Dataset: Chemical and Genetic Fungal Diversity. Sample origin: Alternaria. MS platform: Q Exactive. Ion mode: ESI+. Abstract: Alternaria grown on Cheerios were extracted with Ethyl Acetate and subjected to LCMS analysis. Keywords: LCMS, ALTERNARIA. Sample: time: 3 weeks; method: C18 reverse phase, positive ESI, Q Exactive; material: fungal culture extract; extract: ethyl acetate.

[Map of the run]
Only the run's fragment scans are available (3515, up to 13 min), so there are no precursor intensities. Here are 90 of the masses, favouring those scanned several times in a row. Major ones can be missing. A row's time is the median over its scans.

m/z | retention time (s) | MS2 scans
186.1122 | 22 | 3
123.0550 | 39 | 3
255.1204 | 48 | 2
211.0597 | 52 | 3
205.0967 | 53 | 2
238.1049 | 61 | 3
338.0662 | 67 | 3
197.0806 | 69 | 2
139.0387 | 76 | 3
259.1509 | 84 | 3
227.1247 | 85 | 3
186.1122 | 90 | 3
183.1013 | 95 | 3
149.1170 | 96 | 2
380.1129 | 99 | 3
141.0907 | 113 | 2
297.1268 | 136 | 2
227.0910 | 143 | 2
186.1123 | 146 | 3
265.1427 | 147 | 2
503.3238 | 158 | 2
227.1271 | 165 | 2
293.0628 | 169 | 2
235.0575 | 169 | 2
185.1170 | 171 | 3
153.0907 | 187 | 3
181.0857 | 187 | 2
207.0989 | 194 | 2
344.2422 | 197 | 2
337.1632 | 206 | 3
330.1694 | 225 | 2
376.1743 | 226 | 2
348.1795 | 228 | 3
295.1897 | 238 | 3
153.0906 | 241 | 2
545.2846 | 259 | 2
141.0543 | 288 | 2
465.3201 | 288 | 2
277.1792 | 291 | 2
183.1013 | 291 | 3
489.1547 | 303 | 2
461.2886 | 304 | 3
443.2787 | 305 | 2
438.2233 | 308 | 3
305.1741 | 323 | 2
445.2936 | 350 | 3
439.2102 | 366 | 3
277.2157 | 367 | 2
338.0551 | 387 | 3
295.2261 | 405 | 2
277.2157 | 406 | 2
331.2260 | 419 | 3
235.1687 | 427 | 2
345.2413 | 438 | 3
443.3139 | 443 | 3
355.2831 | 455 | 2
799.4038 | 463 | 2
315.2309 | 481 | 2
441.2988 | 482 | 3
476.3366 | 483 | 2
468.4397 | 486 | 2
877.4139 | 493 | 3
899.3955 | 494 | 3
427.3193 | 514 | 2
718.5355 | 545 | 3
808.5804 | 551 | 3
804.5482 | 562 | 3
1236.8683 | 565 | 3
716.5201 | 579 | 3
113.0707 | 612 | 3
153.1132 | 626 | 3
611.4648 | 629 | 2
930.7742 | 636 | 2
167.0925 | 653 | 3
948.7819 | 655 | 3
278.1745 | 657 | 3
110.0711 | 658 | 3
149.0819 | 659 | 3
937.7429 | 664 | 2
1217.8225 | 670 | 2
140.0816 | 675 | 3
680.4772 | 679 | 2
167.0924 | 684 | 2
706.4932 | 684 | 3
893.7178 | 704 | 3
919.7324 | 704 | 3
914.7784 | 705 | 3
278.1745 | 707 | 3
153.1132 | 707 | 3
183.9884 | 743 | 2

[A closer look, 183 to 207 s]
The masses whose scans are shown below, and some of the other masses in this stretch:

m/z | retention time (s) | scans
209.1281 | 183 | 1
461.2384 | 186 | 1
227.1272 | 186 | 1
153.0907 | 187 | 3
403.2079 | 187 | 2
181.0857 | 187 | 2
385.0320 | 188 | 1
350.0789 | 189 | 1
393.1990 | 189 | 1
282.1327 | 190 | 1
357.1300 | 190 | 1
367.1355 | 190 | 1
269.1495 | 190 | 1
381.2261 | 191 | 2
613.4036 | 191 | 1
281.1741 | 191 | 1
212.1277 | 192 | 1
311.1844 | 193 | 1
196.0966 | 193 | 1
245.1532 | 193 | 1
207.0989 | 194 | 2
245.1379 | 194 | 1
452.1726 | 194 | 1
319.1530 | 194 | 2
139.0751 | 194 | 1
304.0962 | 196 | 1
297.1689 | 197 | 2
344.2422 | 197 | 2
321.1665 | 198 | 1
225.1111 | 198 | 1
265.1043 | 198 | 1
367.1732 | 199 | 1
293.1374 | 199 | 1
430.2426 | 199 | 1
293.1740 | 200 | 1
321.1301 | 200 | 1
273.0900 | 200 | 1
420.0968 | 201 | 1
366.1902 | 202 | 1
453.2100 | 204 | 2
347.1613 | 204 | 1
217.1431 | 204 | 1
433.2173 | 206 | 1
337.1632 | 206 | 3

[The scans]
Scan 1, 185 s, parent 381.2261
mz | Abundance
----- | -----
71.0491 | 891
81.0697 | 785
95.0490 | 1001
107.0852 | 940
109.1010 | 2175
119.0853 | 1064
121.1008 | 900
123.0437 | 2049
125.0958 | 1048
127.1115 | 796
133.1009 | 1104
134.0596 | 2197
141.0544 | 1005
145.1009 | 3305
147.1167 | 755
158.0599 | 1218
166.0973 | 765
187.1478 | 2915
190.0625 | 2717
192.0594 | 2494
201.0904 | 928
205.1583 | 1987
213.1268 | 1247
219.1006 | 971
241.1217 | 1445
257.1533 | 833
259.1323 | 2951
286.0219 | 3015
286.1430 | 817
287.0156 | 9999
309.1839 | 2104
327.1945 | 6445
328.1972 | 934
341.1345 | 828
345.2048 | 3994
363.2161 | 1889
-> C21H33O6+; most likely C21H32O6 as [M+H]+. No structure assigned.
Fragment ions:
  71.0491: C4H7O+
  81.0697: C6H9+
  95.0490: C6H7O+
  107.0852: C8H11+
  109.1010: C8H13+
  119.0853: C9H11+
  121.1008: C9H13+
  123.0437: C7H7O2+
  125.0958: C8H13O+
  127.1115: C8H15O+
  133.1009: C10H13+
  141.0544: C7H9O3+
  145.1009: C11H13+
  147.1167: C11H15+
  187.1478: C14H19+
  190.0625: C11H10O3+•
  201.0904: C13H13O2+
  205.1583: C14H21O+
  219.1006: C13H15O3+
  309.1839: C21H25O2+
  327.1945: C21H27O3+
  345.2048: C21H29O4+
  363.2161: C21H31O5+

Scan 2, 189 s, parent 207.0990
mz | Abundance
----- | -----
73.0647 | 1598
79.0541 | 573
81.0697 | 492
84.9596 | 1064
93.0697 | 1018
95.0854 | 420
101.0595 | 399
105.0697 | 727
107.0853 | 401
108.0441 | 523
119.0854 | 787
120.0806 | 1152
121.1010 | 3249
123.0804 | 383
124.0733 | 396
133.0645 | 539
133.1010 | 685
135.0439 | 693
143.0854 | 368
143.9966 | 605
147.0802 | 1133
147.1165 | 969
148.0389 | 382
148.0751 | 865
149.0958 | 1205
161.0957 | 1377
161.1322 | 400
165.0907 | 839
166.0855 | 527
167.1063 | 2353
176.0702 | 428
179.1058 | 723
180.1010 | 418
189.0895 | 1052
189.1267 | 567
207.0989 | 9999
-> Neutral losses: H2O to 189.0895. Low-mass fragments fit 123.0804 C8H11O+, 121.1010 C9H13+, 107.0853 C8H11+, 101.0595 C5H9O2+, 95.0854 C7H11+, 93.0697 C7H9+, 81.0697 C6H9+, 79.0541 C6H7+, 73.0647 C4H9O+.

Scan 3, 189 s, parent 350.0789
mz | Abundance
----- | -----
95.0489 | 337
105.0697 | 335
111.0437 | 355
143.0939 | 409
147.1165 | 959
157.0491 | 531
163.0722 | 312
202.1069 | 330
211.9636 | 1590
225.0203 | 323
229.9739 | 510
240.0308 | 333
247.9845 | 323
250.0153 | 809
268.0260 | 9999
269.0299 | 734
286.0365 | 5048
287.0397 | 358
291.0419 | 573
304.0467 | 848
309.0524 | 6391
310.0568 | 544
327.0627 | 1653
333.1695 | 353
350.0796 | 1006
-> Low-mass fragments fit 157.0491 C7H9O4+, 147.1165 C11H15+.

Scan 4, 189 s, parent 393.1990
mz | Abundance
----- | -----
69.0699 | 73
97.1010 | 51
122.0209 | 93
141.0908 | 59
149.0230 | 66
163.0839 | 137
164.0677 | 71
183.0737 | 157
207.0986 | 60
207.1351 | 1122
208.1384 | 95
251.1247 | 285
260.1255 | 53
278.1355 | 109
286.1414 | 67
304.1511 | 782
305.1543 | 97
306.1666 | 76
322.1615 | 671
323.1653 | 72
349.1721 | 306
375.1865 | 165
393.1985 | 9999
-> Ion formula probably C18H30N2NaO6+.
Fragment ions:
  69.0699: C5H9+
  97.1010: C7H13+
  122.0209: C4H5NNaO2+
  141.0908: C8H13O2+
  149.0230: C8H5O3+
  163.0839: C7H12N2NaO+
  164.0677: C7H11NNaO2+
  183.0737: C6H12N2NaO3+
  207.0986: C10H16NaO3+
  207.1351: C11H20NaO2+
  251.1247: C12H20NaO4+
  260.1255: C13H19NNaO3+
  278.1355: C13H21NNaO4+
  286.1414: C15H21NNaO3+
  304.1511: C15H23NNaO4+
  306.1666: C15H25NNaO4+
  322.1615: C15H25NNaO5+
  349.1721: C16H26N2NaO5+
  393.1985: precursor

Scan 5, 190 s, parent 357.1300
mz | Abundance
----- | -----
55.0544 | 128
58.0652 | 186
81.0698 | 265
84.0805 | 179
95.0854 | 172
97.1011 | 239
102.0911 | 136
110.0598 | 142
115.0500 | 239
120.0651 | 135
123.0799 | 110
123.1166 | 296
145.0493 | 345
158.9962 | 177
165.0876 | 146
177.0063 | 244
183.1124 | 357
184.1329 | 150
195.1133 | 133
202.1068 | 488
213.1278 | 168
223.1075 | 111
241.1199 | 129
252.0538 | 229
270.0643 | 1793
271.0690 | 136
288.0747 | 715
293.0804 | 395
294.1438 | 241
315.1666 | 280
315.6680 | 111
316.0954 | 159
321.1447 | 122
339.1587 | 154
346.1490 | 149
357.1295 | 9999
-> Ion formula probably C18H22NaO6+. Another ion of the same compound would help confirm this.
Fragment ions:
  55.0544: C4H7+
  81.0698: C6H9+
  95.0854: C7H11+
  97.1011: C7H13+
  123.0799: C8H11O+
  123.1166: C9H15+
  145.0493: C6H9O4+
  165.0876: C8H14NaO2+
  213.1278: C15H17O+
  241.1199: C14H18NaO2+
  357.1295: precursor

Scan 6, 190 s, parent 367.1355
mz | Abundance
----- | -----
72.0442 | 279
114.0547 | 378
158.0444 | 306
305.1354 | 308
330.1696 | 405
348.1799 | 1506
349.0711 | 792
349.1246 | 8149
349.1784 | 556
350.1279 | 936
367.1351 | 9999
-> Ion formula probably C16H24NaO8+. This scan alone may not settle the call.
Fragment ions:
  349.1246: C16H22NaO7+
  367.1351: precursor

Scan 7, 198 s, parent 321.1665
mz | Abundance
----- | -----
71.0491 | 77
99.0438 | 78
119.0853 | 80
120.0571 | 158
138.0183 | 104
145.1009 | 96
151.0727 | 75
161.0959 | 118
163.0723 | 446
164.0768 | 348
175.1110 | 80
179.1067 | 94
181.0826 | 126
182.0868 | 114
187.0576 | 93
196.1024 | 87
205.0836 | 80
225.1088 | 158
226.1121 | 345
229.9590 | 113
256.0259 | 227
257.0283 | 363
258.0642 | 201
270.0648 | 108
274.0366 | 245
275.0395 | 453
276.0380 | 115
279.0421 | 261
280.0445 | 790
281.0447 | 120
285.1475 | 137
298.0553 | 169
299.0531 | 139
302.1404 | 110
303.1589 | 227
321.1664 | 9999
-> Ion formula probably C16H26NaO5+. Another ion of the same compound would help confirm this.

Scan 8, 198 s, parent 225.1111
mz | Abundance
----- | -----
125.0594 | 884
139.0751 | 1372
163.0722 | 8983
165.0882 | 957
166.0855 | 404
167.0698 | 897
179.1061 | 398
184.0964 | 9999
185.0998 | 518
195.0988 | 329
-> Composition C12H17O4+; not identified further. This scan alone may not settle the call. Much of the strong signal is not assigned to this ion.

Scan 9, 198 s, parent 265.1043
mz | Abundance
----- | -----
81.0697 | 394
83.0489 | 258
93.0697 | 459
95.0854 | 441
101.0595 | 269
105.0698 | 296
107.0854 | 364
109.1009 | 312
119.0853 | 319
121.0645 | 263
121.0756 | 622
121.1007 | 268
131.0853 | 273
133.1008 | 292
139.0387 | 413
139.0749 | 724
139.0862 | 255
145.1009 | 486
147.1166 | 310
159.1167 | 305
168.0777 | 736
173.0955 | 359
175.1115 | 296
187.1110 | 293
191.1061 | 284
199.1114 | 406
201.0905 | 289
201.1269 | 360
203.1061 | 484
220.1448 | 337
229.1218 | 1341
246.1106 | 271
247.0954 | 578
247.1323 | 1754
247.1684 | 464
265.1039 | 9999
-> Ion formula probably C12H18NaO5+. This spectrum alone may not be enough to confirm it.
Fragment ions:
  81.0697: C6H9+
  83.0489: C5H7O+
  93.0697: C7H9+
  95.0854: C7H11+
  101.0595: C5H9O2+
  105.0698: C8H9+
  107.0854: C8H11+
  109.1009: C8H13+
  119.0853: C9H11+
  121.0645: C8H9O+
  121.1007: C9H13+
  131.0853: C10H11+
  133.1008: C10H13+
  139.0387: C7H7O3+
  139.0749: C8H11O2+
  145.1009: C11H13+
  147.1166: C11H15+
  168.0777: C9H12O3+•
  173.0955: C12H13O+
  191.1061: C12H15O2+
  265.1039: precursor

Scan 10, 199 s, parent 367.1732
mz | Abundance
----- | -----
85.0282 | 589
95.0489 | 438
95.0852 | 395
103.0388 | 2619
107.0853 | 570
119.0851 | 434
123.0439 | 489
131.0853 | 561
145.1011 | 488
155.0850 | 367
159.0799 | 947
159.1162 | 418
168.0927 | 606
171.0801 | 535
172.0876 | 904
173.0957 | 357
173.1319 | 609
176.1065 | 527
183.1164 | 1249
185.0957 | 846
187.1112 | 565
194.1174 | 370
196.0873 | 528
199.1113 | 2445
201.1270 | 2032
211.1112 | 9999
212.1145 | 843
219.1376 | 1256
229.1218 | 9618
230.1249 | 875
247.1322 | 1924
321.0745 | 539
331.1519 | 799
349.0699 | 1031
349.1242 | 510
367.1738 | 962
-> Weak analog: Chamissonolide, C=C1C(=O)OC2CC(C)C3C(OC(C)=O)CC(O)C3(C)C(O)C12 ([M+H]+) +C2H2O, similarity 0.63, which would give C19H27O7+. Low-mass fragments fit 173.1319 C13H17+, 131.0853 C10H11+, 107.0853 C8H11+, 103.0388 C4H7O3+, 85.0282 C4H5O2+.

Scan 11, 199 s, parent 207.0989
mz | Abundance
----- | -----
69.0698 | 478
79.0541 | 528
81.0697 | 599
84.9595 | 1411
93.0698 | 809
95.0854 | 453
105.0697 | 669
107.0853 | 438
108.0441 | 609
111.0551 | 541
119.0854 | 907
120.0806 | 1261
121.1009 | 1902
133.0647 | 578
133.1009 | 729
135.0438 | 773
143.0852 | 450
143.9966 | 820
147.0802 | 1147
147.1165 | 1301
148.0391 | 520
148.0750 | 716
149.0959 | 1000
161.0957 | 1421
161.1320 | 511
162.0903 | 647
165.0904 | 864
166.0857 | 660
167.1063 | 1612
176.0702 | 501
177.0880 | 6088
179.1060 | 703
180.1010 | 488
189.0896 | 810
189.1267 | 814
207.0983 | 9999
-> Formula candidates: C10H16NaO3+ 0.08. Neutral losses: H2O to 189.0896, CH2O to 177.0880. Low-mass fragments fit 121.1009 C9H13+, 107.0853 C8H11+, 95.0854 C7H11+, 93.0698 C7H9+, 81.0697 C6H9+, 79.0541 C6H7+, 69.0698 C5H9+.

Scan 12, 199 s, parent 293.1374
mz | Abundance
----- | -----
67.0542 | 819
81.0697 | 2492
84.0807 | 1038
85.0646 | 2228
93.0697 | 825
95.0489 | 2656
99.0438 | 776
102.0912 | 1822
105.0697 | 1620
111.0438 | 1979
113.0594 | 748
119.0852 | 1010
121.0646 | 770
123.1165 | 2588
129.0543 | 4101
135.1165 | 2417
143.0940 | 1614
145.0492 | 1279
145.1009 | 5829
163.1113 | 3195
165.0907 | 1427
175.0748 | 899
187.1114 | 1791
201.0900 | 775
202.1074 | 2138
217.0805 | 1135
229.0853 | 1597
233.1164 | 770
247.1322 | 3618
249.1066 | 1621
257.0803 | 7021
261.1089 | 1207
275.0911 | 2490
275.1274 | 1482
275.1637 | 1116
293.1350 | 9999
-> Neutral losses: H2O to 275.1274, CH2O2 to 247.1322, C2H4O2 to 233.1164. Low-mass fragments fit 163.1113 C11H15O+, 145.1009 C11H13+, 145.0492 C6H9O4+, 135.1165 C10H15+, 129.0543 C6H9O3+, 123.1165 C9H15+, 121.0646 C8H9O+, 119.0852 C9H11+, 113.0594 C6H9O2+, 111.0438 C6H7O2+, 105.0697 C8H9+, 102.0912 C5H12NO+, 99.0438 C5H7O2+, 95.0489 C6H7O+, 93.0697 C7H9+, 85.0646 C5H9O+, 84.0807 C5H10N+, 81.0697 C6H9+, 67.0542 C5H7+.

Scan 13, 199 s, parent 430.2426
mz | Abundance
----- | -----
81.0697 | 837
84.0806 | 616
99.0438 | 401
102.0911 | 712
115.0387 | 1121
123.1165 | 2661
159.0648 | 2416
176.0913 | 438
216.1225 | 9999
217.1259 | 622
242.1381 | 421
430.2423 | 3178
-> Likely COC(=O)CCC(=O)OCCN1C(C)(C)CC(OC(=O)CCC(=O)OC)CC1(C)C (C21H35NO8, [M+H]+). Likely class: Carboxylic acids and derivatives.
Structure candidates for C21H35NO8 [M+H]+, most likely first:
  COC(=O)CCC(=O)OCCN1C(C)(C)CC(OC(=O)CCC(=O)OC)CC1(C)C, p=0.78
  none of these, p=0.22
Fragment ions:
  81.0697: C6H9+
  84.0806: C5H10N+ tetrahydropyridinium (piperidine type)
  99.0438: C5H7O2+
  102.0911: C5H12NO+
  115.0387: C5H7O3+ (piece *C(=O)CCC(=O)OC)
  123.1165: C9H15+
  159.0648: C7H11O4+ (piece *CCOC(=O)CCC(=O)OC)
  176.0913: C7H14NO4+
  216.1225: C10H18NO4+
  242.1381: C12H20NO4+
  430.2423: precursor

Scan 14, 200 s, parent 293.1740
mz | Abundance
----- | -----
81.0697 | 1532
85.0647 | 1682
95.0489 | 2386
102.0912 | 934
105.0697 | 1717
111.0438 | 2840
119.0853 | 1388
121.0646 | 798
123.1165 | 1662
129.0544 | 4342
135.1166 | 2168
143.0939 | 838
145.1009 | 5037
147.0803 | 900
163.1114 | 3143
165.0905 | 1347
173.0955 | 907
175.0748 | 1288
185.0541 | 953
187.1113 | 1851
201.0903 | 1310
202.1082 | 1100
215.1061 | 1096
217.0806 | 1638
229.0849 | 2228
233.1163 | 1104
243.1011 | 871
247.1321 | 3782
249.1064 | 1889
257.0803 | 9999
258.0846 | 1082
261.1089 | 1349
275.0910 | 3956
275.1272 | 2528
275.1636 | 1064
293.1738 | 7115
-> Composition C17H25O4+; not identified further.
Fragment ions:
  81.0697: C6H9+
  85.0647: C5H9O+
  95.0489: C6H7O+
  105.0697: C8H9+
  111.0438: C6H7O2+
  119.0853: C9H11+
  121.0646: C8H9O+
  123.1165: C9H15+
  129.0544: C6H9O3+
  135.1166: C10H15+
  145.1009: C11H13+
  147.0803: C10H11O+
  163.1114: C11H15O+
  165.0905: C10H13O2+
  173.0955: C12H13O+
  175.0748: C11H11O2+
  187.1113: C13H15O+
  215.1061: C14H15O2+
  233.1163: C14H17O3+
  247.1321: C15H19O3+
  275.1636: C17H23O3+
  293.1738: precursor

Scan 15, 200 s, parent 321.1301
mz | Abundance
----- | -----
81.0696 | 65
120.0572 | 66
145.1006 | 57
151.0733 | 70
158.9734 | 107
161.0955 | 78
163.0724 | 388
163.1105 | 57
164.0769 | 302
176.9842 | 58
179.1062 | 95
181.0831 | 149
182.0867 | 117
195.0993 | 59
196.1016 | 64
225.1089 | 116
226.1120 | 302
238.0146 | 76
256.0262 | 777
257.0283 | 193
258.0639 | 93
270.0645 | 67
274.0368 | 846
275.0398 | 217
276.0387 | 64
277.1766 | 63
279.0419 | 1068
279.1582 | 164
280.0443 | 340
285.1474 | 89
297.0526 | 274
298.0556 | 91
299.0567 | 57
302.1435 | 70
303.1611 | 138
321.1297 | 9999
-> Low-mass fragments fit 145.1006 C11H13+, 81.0696 C6H9+.

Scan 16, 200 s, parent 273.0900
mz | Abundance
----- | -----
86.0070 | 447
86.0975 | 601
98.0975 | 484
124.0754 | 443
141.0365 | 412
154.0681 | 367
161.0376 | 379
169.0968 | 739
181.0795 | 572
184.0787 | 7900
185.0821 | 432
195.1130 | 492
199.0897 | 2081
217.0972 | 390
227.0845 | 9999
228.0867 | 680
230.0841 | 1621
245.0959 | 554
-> C11H17N2O4S+; most likely C11H16N2O4S as [M+H]+. No structure assigned.
Fragment ions:
  124.0754: C7H10NO+
  141.0365: C7H9OS+
  169.0968: C8H13N2O2+
  181.0795: C9H13N2S+
  184.0787: C9H14NOS+
  195.1130: C10H15N2O2+
  199.0897: C9H15N2OS+
  227.0845: C10H15N2O2S+
  230.0841: C10H16NO3S+
  245.0959: C10H17N2O3S+

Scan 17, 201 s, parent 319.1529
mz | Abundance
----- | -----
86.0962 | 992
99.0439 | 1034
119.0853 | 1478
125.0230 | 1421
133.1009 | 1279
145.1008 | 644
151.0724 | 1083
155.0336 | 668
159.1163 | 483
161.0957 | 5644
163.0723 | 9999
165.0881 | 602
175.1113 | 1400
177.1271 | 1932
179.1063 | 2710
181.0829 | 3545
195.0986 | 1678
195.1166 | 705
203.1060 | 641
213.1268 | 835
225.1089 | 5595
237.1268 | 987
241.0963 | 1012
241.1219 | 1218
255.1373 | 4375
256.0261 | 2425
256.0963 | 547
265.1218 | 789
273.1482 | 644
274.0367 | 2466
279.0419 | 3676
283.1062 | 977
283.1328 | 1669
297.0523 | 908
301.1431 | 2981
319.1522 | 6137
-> Ion formula probably C18H23O5+. This scan alone may not settle the call.

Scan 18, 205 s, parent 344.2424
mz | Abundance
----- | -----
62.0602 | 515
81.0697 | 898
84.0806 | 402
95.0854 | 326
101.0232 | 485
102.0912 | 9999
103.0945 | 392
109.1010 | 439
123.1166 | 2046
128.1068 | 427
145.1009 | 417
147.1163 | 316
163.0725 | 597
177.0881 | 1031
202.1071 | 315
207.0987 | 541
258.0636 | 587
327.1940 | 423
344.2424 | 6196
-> Ion formula probably C18H34NO5+.
Fragment ions:
  62.0602: C2H8NO+
  81.0697: C6H9+
  84.0806: C5H10N+
  101.0232: C4H5O3+
  102.0912: C5H12NO+
  109.1010: C8H13+
  123.1166: C9H15+
  128.1068: C7H14NO+
  145.1009: C11H13+
  344.2424: precursor

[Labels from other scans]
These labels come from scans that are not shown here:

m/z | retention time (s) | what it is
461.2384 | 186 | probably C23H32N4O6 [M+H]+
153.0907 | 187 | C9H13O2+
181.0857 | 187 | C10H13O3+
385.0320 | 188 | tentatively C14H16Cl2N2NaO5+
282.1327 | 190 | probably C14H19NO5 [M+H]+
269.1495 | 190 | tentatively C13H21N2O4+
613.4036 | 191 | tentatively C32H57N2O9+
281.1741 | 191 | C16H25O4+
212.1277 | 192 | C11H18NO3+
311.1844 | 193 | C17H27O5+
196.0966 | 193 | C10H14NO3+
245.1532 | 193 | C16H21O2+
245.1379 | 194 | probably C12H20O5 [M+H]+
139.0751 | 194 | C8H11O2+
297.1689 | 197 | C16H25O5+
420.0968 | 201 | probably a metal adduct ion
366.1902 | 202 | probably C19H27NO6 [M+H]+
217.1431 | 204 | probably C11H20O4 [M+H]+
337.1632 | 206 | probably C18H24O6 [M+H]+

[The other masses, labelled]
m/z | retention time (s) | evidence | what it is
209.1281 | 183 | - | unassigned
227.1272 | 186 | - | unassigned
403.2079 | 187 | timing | probably [M+Na]+ of the molecule that gives 381.2261 (C21H32O6)
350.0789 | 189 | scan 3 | unassigned
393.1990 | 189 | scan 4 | tentatively C18H30N2NaO6+
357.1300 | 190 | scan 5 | tentatively C18H22NaO6+
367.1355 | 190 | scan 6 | tentatively C16H24NaO8+
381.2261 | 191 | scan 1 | probably C21H32O6 [M+H]+
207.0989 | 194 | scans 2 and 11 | unassigned
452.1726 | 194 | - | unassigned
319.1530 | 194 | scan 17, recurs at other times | tentatively C18H23O5+ (perhaps background, or a peak's tail)
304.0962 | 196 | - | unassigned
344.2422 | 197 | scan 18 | tentatively C18H34NO5+
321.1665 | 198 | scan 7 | tentatively C16H26NaO5+
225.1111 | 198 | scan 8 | probably C12H17O4+ (the spectrum may be mixed)
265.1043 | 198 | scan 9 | tentatively C12H18NaO5+
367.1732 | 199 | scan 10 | unassigned
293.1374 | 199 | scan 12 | unassigned
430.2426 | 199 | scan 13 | likely COC(=O)CCC(=O)OCCN1C(C)(C)CC(OC(=O)CCC(=O)OC)CC1(C)C, C21H35NO8 [M+H]+, usually a lab contaminant
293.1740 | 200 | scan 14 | C17H25O4+
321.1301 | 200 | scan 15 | unassigned
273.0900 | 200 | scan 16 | probably C11H16N2O4S [M+H]+
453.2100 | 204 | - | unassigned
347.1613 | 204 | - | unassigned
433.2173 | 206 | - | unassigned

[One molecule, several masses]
- At 191 s, 2 masses probably come from one molecule, C21H32O6: 381.2261 [M+H]+ and 403.2079 [M+Na]+.